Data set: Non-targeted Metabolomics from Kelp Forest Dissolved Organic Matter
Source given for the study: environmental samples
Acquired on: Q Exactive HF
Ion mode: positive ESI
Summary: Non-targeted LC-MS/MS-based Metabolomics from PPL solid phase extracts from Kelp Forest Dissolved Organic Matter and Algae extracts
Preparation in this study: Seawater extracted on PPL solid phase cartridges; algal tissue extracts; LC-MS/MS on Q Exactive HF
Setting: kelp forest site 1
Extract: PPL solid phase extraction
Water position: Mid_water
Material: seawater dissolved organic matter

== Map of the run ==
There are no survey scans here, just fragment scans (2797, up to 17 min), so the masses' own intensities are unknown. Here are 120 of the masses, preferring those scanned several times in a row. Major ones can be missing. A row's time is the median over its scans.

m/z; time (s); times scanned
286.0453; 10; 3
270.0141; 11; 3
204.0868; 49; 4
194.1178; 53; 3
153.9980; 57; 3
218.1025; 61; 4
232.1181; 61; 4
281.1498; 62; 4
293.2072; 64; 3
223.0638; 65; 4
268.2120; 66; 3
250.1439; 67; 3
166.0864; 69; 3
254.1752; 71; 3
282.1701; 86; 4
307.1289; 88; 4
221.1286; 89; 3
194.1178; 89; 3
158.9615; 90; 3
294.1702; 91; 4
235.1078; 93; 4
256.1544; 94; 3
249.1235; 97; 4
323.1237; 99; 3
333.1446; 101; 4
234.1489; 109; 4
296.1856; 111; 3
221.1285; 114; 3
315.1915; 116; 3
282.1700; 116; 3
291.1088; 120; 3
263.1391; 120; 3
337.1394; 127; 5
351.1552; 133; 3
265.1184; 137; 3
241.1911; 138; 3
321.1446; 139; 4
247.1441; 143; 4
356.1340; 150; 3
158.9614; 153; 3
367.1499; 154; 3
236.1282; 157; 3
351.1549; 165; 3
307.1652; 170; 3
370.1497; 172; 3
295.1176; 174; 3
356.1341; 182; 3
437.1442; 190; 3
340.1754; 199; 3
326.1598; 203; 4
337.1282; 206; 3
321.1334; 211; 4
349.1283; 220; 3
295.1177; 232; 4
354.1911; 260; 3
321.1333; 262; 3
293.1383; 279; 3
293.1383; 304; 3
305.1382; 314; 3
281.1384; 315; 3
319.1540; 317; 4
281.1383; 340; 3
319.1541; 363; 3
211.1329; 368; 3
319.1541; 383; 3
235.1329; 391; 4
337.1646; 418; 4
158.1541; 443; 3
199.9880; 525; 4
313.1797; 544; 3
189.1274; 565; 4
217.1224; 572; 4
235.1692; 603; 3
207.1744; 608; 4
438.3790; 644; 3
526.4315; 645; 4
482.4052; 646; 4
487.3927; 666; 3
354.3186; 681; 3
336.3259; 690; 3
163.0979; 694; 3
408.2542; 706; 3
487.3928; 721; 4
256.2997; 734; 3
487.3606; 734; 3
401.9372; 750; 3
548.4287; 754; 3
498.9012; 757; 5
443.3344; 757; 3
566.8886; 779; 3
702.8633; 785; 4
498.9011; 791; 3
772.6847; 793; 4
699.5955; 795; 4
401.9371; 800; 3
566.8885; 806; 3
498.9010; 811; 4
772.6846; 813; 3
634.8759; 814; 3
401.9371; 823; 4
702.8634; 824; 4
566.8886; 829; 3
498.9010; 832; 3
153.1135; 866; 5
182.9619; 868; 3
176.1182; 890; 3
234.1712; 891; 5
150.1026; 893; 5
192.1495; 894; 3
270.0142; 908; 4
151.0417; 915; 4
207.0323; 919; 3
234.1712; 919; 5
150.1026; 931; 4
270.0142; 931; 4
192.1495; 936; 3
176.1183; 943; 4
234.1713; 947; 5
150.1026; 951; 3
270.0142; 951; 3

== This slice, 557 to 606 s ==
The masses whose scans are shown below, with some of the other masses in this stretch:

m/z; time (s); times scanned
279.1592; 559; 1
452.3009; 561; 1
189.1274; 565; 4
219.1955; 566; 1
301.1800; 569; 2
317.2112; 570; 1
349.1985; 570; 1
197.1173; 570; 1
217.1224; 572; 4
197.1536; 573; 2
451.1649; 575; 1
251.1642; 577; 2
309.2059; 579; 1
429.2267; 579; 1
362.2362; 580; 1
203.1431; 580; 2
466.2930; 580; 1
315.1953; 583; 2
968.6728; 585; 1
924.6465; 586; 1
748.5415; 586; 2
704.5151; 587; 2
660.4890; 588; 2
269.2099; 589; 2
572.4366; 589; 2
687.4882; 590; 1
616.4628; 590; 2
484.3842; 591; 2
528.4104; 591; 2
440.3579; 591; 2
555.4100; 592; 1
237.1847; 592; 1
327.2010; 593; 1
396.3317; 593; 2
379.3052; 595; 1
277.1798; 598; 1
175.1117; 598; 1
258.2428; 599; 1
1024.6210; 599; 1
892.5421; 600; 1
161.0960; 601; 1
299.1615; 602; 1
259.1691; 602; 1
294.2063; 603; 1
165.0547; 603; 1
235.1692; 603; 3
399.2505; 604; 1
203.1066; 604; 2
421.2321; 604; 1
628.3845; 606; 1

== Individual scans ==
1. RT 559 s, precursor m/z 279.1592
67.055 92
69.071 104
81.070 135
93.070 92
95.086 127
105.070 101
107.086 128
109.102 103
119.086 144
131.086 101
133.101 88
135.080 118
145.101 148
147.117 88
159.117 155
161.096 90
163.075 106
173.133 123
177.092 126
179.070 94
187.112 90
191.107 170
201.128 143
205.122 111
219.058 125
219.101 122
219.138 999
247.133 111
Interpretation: Ion C16H23O4+, likely [M+H]+ of C16H22O4; structure open.
Peaks:
  m/z 247.133 C15H19O3+ loss of CH4O
  m/z 219.138 C14H19O2+ loss of C2H4O2
  m/z 201.128 C14H17O+ loss of C2H6O3
  m/z 191.107 C12H15O2+ loss of C4H8O2
  m/z 187.112 C13H15O+ loss of C3H8O3
  m/z 179.070 C10H11O3+
  m/z 177.092 C11H13O2+
  m/z 173.133 C13H17+
  m/z 163.075 C10H11O2+
  m/z 161.096 C11H13O+
  m/z 159.117 C12H15+
  m/z 147.117 C11H15+
  m/z 145.101 C11H13+
  m/z 135.080 C9H11O+
  m/z 133.101 C10H13+
  m/z 131.086 C10H11+
  m/z 119.086 C9H11+
  m/z 109.102 C8H13+
  m/z 107.086 C8H11+
  m/z 105.070 C8H9+
  m/z 95.086 C7H11+
  m/z 93.070 C7H9+
  m/z 81.070 C6H9+
  m/z 69.071 C5H9+
  m/z 67.055 C5H7+

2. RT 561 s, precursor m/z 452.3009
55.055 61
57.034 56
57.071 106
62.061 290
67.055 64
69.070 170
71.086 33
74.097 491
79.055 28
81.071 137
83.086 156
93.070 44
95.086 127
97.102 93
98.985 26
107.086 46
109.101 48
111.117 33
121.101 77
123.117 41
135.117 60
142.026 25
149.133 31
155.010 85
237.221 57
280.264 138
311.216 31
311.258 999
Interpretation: By mass alone: 135.117 C10H15+, 97.102 C7H13+, 95.086 C7H11+, 83.086 C6H11+, 81.071 C6H9+, 74.097 C4H12N+, 69.070 C5H9+, 67.055 C5H7+, 62.061 C2H8NO+. No formula scored well. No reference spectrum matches.

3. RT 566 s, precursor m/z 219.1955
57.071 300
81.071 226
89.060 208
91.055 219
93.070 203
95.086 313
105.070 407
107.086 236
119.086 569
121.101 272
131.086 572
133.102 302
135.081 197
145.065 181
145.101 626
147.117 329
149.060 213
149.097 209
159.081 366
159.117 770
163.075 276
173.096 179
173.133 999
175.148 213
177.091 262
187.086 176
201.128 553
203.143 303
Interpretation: Ion C12H27O3+, likely [M+H]+ of C12H26O3; structure open.

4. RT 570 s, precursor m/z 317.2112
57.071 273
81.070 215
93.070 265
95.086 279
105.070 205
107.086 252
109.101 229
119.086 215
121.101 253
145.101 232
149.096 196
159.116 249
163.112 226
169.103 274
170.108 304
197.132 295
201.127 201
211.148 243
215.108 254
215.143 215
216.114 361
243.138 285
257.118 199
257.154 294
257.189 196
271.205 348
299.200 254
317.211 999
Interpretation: Composition C20H29O3+; not identified further.
Peaks:
  m/z 317.211 C20H29O3+ precursor
  m/z 257.154 C17H21O2+ loss of C3H8O
  m/z 243.138 C16H19O2+ loss of C4H10O
  m/z 215.143 C15H19O+
  m/z 211.148 C16H19+
  m/z 197.132 C15H17+
  m/z 163.112 C11H15O+
  m/z 159.116 C12H15+
  m/z 149.096 C10H13O+
  m/z 145.101 C11H13+
  m/z 121.101 C9H13+
  m/z 119.086 C9H11+
  m/z 109.101 C8H13+
  m/z 107.086 C8H11+
  m/z 105.070 C8H9+
  m/z 95.086 C7H11+
  m/z 93.070 C7H9+
  m/z 81.070 C6H9+
  m/z 57.071 C4H9+

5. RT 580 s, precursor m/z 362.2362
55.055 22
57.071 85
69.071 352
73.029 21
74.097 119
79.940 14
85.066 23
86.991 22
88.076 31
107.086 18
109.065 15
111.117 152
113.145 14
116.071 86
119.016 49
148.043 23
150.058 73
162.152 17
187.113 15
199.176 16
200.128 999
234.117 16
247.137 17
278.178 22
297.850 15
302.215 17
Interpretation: Formula candidates: C18H36NO4S+, score 0.85. Top candidate: [M+H]+ of C18H35NO4S. If C18H36NO4S+: assigned ions: 200.128 C10H18NO3+, 150.058 C5H12NO2S+, 119.016 C4H7O2S+, 116.071 C5H10NO2+, 111.117 C8H15+, 74.097 C4H12N+, 69.071 C5H9+, 57.071 C4H9+. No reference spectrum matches.

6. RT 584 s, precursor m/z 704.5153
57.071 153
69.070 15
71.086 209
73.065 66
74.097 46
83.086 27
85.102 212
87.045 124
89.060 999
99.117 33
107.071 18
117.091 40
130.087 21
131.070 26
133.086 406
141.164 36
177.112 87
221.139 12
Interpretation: Tentatively CCCCCCCCCCOCCOCCOCCOCCOCCOCCOCCOCCOCCOCCOCCOCCO or a related isomer (C34H70O13, [M+NH4]+). Likely class: Organooxygen compounds.
Peaks:
  m/z 177.112 C8H17O4+
  m/z 133.086 C6H13O3+
  m/z 117.091 C6H13O2+
  m/z 89.060 C4H9O2+
  m/z 87.045 C4H7O2+
  m/z 85.102 C6H13+
  m/z 73.065 C4H9O+
  m/z 71.086 C5H11+
  m/z 57.071 C4H9+

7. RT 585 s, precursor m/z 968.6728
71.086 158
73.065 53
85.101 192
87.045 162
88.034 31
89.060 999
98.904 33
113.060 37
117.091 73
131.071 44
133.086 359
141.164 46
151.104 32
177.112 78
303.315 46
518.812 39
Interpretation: Ion C46H98NO19+, likely [M+NH4]+ of C46H94O19; structure open.
Peaks:
  m/z 141.164 C10H21+
  m/z 133.086 C6H13O3+
  m/z 131.071 C6H11O3+
  m/z 117.091 C6H13O2+
  m/z 89.060 C4H9O2+
  m/z 87.045 C4H7O2+
  m/z 85.101 C6H13+
  m/z 73.065 C4H9O+
  m/z 71.086 C5H11+

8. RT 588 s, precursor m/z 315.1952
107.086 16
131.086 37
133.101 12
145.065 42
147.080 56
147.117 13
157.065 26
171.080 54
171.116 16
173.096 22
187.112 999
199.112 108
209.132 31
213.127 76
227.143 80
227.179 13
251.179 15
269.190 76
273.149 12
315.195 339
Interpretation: [M+H]+ of C20H26O3; best candidate, uncertain: CC(C)c1ccc2c(c1)C(=O)CC1C(C)(C(=O)O)CCCC21C.
Peaks:
  m/z 315.195 C20H27O3+ precursor
  m/z 227.143 C16H19O+ loss of C4H8O2
  m/z 213.127 C15H17O+
  m/z 199.112 C14H15O+
  m/z 187.112 C13H15O+
  m/z 171.080 C12H11O+
  m/z 147.080 C10H11O+
  m/z 145.065 C10H9O+
Possible structures for C20H26O3 [M+H]+ (probability):
  CC(C)c1ccc2c(c1)C(=O)CC1C(C)(C(=O)O)CCCC21C 0.68
  CC(C)c1ccc2c(c1)C(=O)CC1C(C)(C)CCCC21C(=O)O 0.06
  CC(C)c1ccc2c(c1)C(=O)CC1C(C)(OC=O)CCCC21C 0.05
  CC(C)c1ccc2c(c1)CC(=O)C1C(C)(C(=O)O)CCCC21C 0.04
  CC(C)c1ccc2c(c1)C(=O)CC1(C)C(C(=O)O)CCCC21C 0.04
  something else 0.13

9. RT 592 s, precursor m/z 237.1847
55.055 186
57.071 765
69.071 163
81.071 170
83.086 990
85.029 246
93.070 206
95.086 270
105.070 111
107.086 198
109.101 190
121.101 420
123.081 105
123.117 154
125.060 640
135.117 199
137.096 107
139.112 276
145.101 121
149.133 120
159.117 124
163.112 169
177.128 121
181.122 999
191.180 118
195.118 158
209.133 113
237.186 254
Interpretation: Ion C15H25O2+, likely [M+H]+ of C15H24O2; structure open.
Peaks:
  m/z 237.186 C15H25O2+ precursor
  m/z 191.180 C14H23+ loss of CH2O2
  m/z 181.122 C11H17O2+ loss of C4H8
  m/z 177.128 C12H17O+ loss of C3H8O
  m/z 163.112 C11H15O+ loss of C4H10O
  m/z 159.117 C12H15+
  m/z 149.133 C11H17+ loss of C4H8O2
  m/z 139.112 C9H15O+ loss of C6H10O
  m/z 137.096 C9H13O+
  m/z 135.117 C10H15+
  m/z 125.060 C7H9O2+
  m/z 123.117 C9H15+
  m/z 123.081 C8H11O+
  m/z 121.101 C9H13+
  m/z 109.101 C8H13+
  m/z 107.086 C8H11+
  m/z 105.070 C8H9+
  m/z 95.086 C7H11+
  m/z 93.070 C7H9+
  m/z 85.029 C4H5O2+
  m/z 83.086 C6H11+
  m/z 81.071 C6H9+
  m/z 69.071 C5H9+
  m/z 57.071 C4H9+
  m/z 55.055 C4H7+

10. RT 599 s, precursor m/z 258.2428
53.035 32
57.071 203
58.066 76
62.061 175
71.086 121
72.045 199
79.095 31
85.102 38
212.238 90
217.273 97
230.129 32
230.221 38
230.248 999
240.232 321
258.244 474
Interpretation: Ion C15H32NO2+, likely [M+H]+ of C15H31NO2; structure open.
Peaks:
  m/z 258.244 C15H32NO2+ precursor
  m/z 240.232 C15H30NO+ loss of H2O
  m/z 230.248 C14H32NO+ loss of CO
  m/z 212.238 C14H30N+ loss of CH2O2
  m/z 72.045 C3H6NO+
  m/z 71.086 C5H11+
  m/z 62.061 C2H8NO+
  m/z 58.066 C3H8N+
  m/z 57.071 C4H9+
Possible structures for C15H31NO2 [M+H]+ (probability):
  CCCCCCCCCCCCN(C=O)CCO (in silico) 0.20
  something else 0.80

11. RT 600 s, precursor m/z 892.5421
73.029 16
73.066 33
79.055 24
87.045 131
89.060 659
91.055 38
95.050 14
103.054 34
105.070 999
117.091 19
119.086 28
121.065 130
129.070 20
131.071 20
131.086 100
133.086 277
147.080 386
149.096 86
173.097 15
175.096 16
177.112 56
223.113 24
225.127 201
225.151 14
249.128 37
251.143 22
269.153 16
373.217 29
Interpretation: Ion C48H78NO14+, likely [M+NH4]+ of C48H74O14; structure open. Likely class: Benzene and substituted derivatives.
Peaks:
  m/z 225.127 C16H17O+
  m/z 149.096 C10H13O+
  m/z 147.080 C10H11O+
  m/z 131.086 C10H11+
  m/z 121.065 C8H9O+
  m/z 105.070 C8H9+
  m/z 87.045 C4H7O2+

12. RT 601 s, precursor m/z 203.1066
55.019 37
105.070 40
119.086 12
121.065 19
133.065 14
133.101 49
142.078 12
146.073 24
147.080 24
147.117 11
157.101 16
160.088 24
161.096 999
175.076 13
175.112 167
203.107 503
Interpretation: Composition C13H15O2+; not identified further.
Peaks:
  m/z 203.107 C13H15O2+ precursor
  m/z 175.112 C12H15O+ loss of CO
  m/z 161.096 C11H13O+ loss of C2H2O
  m/z 133.101 C10H13+ loss of C3H2O2

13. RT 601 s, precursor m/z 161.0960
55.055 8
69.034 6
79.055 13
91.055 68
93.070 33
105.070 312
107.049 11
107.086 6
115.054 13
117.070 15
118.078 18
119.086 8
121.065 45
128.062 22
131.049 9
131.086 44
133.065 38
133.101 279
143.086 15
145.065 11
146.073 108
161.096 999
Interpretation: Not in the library, but it fragments like 4-Phenyl-3-buten-2-one (CC(=O)C=Cc1ccccc1) offset by +14.0157 = +CH2. That gives C11H12O ([M+H]+). Suggests one more CH2 (methylated form or homolog). The formula is firmer than the structure.
Peaks:
  m/z 161.096 C11H13O+ precursor
  m/z 146.073 C10H10O+•
  m/z 145.065 C10H9O+ loss of CH4
  m/z 143.086 C11H11+ loss of H2O
  m/z 133.101 C10H13+ loss of CO
  m/z 131.086 C10H11+ loss of CH2O
  m/z 131.049 C9H7O+ loss of C2H6
  m/z 121.065 C8H9O+ loss of C3H4
  m/z 119.086 C9H11+ loss of C2H2O
  m/z 117.070 C9H9+ loss of C2H4O
  m/z 115.054 C9H7+ loss of C2H6O
  m/z 107.086 C8H11+ loss of C3H2O
  m/z 107.049 C7H7O+ loss of C4H6
  m/z 105.070 C8H9+ loss of C3H4O
  m/z 93.070 C7H9+ loss of C4H4O
  m/z 91.055 C7H7+ loss of C4H6O
  m/z 79.055 C6H7+ loss of C5H6O
  m/z 69.034 C4H5O+ loss of C7H8

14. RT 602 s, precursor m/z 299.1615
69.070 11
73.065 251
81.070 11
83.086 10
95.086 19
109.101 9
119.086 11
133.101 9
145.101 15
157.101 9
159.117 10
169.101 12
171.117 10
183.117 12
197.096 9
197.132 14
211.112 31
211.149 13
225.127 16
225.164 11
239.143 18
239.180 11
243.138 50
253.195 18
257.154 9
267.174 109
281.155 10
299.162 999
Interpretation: Composition C17H24NaO3+; not identified further. Another ion of the same compound would help confirm this.
Peaks:
  m/z 299.162 C17H24NaO3+ precursor
  m/z 243.138 C16H19O2+
  m/z 239.143 C17H19O+
  m/z 225.164 C17H21+
  m/z 211.149 C16H19+
  m/z 211.112 C15H15O+
  m/z 197.132 C15H17+
  m/z 183.117 C14H15+
  m/z 171.117 C13H15+
  m/z 169.101 C13H13+
  m/z 145.101 C11H13+
  m/z 119.086 C9H11+
  m/z 95.086 C7H11+
  m/z 81.070 C6H9+
  m/z 73.065 C4H9O+
  m/z 69.070 C5H9+

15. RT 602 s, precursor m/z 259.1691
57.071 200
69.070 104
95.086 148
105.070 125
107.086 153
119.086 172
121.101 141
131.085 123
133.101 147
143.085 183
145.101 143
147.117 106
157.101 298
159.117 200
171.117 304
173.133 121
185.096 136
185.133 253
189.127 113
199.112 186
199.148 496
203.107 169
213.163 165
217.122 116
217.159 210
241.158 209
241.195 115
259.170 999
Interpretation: Composition C17H23O2+; not identified further.
Peaks:
  m/z 259.170 C17H23O2+ precursor
  m/z 217.159 C15H21O+ loss of C2H2O
  m/z 217.122 C14H17O2+ loss of C3H6
  m/z 203.107 C13H15O2+ loss of C4H8
  m/z 199.148 C15H19+ loss of C2H4O2
  m/z 199.112 C14H15O+ loss of C3H8O
  m/z 189.127 C13H17O+ loss of C4H6O
  m/z 185.133 C14H17+ loss of C3H6O2
  m/z 185.096 C13H13O+ loss of C4H10O
  m/z 173.133 C13H17+ loss of C4H6O2
  m/z 171.117 C13H15+ loss of C4H8O2
  m/z 159.117 C12H15+
  m/z 157.101 C12H13+
  m/z 147.117 C11H15+
  m/z 145.101 C11H13+
  m/z 143.085 C11H11+
  m/z 133.101 C10H13+
  m/z 131.085 C10H11+
  m/z 121.101 C9H13+
  m/z 119.086 C9H11+
  m/z 107.086 C8H11+
  m/z 105.070 C8H9+
  m/z 95.086 C7H11+
  m/z 69.070 C5H9+
  m/z 57.071 C4H9+

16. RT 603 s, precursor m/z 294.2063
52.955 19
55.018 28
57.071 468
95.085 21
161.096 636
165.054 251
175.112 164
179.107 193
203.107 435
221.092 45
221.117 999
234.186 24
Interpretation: Composition C17H28NO3+; not identified further. Likely class: Benzene and substituted derivatives.
Peaks:
  m/z 221.117 C13H17O3+ loss of C4H11N
  m/z 179.107 C11H15O2+
  m/z 175.112 C12H15O+
  m/z 165.054 C9H9O3+
  m/z 161.096 C11H13O+
  m/z 57.071 C4H9+

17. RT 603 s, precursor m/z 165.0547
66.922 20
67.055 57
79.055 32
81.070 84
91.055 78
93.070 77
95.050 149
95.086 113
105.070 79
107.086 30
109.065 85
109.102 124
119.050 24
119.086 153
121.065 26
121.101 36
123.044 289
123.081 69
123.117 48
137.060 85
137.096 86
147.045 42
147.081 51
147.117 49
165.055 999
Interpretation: Composition C9H9O3+; not identified further.
Peaks:
  m/z 165.055 C9H9O3+ precursor
  m/z 147.045 C9H7O2+ loss of H2O
  m/z 137.060 C8H9O2+ loss of CO
  m/z 123.044 C7H7O2+ loss of C2H2O
  m/z 121.065 C8H9O+ loss of CO2
  m/z 119.050 C8H7O+ loss of CH2O2
  m/z 109.065 C7H9O+ loss of C2O2
  m/z 95.050 C6H7O+ loss of C3H2O2
  m/z 93.070 C7H9+ loss of C2O3
  m/z 91.055 C7H7+ loss of C2H2O3
  m/z 81.070 C6H9+ loss of C3O3
  m/z 79.055 C6H7+ loss of C3H2O3
  m/z 67.055 C5H7+ loss of C4H2O3

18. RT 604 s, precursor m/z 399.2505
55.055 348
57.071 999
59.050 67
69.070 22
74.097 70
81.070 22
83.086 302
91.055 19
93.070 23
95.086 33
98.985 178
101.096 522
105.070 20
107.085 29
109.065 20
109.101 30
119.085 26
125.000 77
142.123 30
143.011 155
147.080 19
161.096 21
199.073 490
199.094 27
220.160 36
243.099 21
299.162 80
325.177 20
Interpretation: Level 2: Tri(butoxyethyl)phosphate | C18H39O7P | [M+H]+ | CCCCOCCOP(=O)(OCCOCCCC)OCCOCCCC.
Peaks:
  m/z 299.162 C12H28O6P+
  m/z 199.073 C6H16O5P+
  m/z 143.011 C2H8O5P+
  m/z 125.000 C2H6O4P+
  m/z 101.096 C6H13O+
  m/z 98.985 H4O4P+
  m/z 83.086 C6H11+
  m/z 59.050 C3H7O+
  m/z 57.071 C4H9+
  m/z 55.055 C4H7+

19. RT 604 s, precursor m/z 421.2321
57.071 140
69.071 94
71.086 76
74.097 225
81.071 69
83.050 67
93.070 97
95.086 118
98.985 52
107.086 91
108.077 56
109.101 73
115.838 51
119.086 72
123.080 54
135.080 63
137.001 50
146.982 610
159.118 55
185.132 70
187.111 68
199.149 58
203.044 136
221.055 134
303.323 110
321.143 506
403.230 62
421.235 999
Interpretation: Comes out with scan 18, and together they fit one molecule, C18H39O7P, as [M+H]+ there and [M+Na]+ here. [M+Na]+ of C18H39O7P; best candidate, uncertain: Tri(butoxyethyl)phosphate, CCCCOCCOP(=O)(OCCOCCCC)OCCOCCCC. Likely class: Organic phosphoric acids and derivatives.
Peaks:
  m/z 421.235 C18H39NaO7P+ precursor
  m/z 221.055 C6H15NaO5P+
  m/z 203.044 C6H13NaO4P+
  m/z 199.149 C15H19+
  m/z 187.111 C13H15O+
  m/z 185.132 C14H17+
  m/z 159.118 C12H15+
  m/z 146.982 C2H5NaO4P+
  m/z 135.080 C9H11O+
  m/z 123.080 C8H11O+
  m/z 119.086 C9H11+
  m/z 109.101 C8H13+
  m/z 107.086 C8H11+
  m/z 95.086 C7H11+
  m/z 93.070 C7H9+
  m/z 83.050 C5H7O+
  m/z 81.071 C6H9+
  m/z 71.086 C5H11+
  m/z 69.071 C5H9+
  m/z 57.071 C4H9+
Possible structures for C18H39O7P [M+Na]+ (probability):
  Tri(butoxyethyl)phosphate, CCCCOCCOP(=O)(OCCOCCCC)OCCOCCCC 0.66
  something else 0.34

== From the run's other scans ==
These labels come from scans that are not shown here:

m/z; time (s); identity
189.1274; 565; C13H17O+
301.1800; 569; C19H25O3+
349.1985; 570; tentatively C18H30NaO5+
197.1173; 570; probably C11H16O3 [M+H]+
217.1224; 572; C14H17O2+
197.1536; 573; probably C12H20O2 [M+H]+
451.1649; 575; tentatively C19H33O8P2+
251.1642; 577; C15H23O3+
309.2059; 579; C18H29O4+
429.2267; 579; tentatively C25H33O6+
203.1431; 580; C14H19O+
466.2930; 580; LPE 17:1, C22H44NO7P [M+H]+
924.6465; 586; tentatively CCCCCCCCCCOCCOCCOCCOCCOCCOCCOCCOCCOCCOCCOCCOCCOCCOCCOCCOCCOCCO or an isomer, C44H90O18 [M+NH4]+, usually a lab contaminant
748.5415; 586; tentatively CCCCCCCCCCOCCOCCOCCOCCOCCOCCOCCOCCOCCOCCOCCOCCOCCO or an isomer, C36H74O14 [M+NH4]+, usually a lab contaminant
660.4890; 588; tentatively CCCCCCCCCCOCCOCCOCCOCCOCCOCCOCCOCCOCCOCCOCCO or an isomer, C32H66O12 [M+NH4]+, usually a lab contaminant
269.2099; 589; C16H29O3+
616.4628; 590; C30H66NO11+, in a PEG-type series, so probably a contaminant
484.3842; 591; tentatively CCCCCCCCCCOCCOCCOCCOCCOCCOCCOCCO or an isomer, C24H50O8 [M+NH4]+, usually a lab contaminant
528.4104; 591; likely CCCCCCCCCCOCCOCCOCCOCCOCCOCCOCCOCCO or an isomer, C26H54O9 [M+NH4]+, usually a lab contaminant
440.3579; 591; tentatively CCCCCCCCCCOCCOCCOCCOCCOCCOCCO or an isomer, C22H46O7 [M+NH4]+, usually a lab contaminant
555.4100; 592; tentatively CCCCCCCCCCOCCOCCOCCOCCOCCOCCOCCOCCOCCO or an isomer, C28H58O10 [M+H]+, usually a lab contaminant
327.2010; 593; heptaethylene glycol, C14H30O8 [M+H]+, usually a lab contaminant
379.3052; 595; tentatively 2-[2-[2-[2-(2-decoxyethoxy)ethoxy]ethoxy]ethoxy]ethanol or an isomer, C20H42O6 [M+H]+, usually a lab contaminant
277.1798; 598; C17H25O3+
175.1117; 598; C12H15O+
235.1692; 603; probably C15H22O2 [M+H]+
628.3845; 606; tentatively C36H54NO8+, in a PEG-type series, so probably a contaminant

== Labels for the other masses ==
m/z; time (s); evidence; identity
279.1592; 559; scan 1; probably C16H22O4 [M+H]+
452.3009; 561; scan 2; unknown
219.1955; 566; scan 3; probably C12H26O3 [M+H]+
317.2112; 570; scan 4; C20H29O3+
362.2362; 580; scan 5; unknown
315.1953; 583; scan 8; tentatively CC(C)c1ccc2c(c1)C(=O)CC1C(C)(C(=O)O)CCCC21C, C20H26O3 [M+H]+
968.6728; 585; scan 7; probably C46H94O19 [M+NH4]+
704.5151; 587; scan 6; tentatively CCCCCCCCCCOCCOCCOCCOCCOCCOCCOCCOCCOCCOCCOCCOCCO or an isomer, C34H70O13 [M+NH4]+, usually a lab contaminant
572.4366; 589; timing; probably [M+NH4]+ of the molecule that gives 555.4100 (tentatively CCCCCCCCCCOCCOCCOCCOCCOCCOCCOCCOCCOCCO or an isomer), usually a lab contaminant
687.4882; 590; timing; probably [M+H]+ of the molecule that gives 704.5151 (C34H70O13), usually a lab contaminant
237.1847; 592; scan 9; probably C15H24O2 [M+H]+
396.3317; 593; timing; probably [M+NH4]+ of the molecule that gives 379.3052 (C20H42O6), usually a lab contaminant
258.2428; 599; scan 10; probably C15H31NO2 [M+H]+
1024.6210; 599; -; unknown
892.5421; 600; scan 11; probably C48H74O14 [M+NH4]+, in a PEG-type series, so probably a contaminant
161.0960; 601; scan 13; probably C11H12O [M+H]+
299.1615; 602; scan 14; probably C17H24NaO3+
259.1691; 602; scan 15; C17H23O2+
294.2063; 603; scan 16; C17H28NO3+
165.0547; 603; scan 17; C9H9O3+
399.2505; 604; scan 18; putatively Tri(butoxyethyl)phosphate, C18H39O7P [M+H]+, usually a lab contaminant
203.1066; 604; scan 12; C13H15O2+
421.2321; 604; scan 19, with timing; probably [M+Na]+ of the molecule that gives 399.2505 (putatively Tri(butoxyethyl)phosphate), usually a lab contaminant

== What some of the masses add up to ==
- At 587 s, 2 masses probably come from one molecule, tentatively CCCCCCCCCCOCCOCCOCCOCCOCCOCCOCCOCCOCCOCCOCCOCCO or an isomer (C34H70O13), usually a lab contaminant: 704.5151 [M+NH4]+ and 687.4882 [M+H]+.
- At 592 s, 2 masses probably come from one molecule, tentatively CCCCCCCCCCOCCOCCOCCOCCOCCOCCOCCOCCOCCO or an isomer (C28H58O10), usually a lab contaminant: 555.4100 [M+H]+ and 572.4366 [M+NH4]+.
- At 595 s, 2 masses probably come from one molecule, tentatively 2-[2-[2-[2-(2-decoxyethoxy)ethoxy]ethoxy]ethoxy]ethanol or an isomer (C20H42O6), usually a lab contaminant: 379.3052 [M+H]+ and 396.3317 [M+NH4]+.
- At 604 s, 2 masses probably come from one molecule, putatively Tri(butoxyethyl)phosphate (C18H39O7P), usually a lab contaminant: 399.2505 [M+H]+ and 421.2321 [M+Na]+.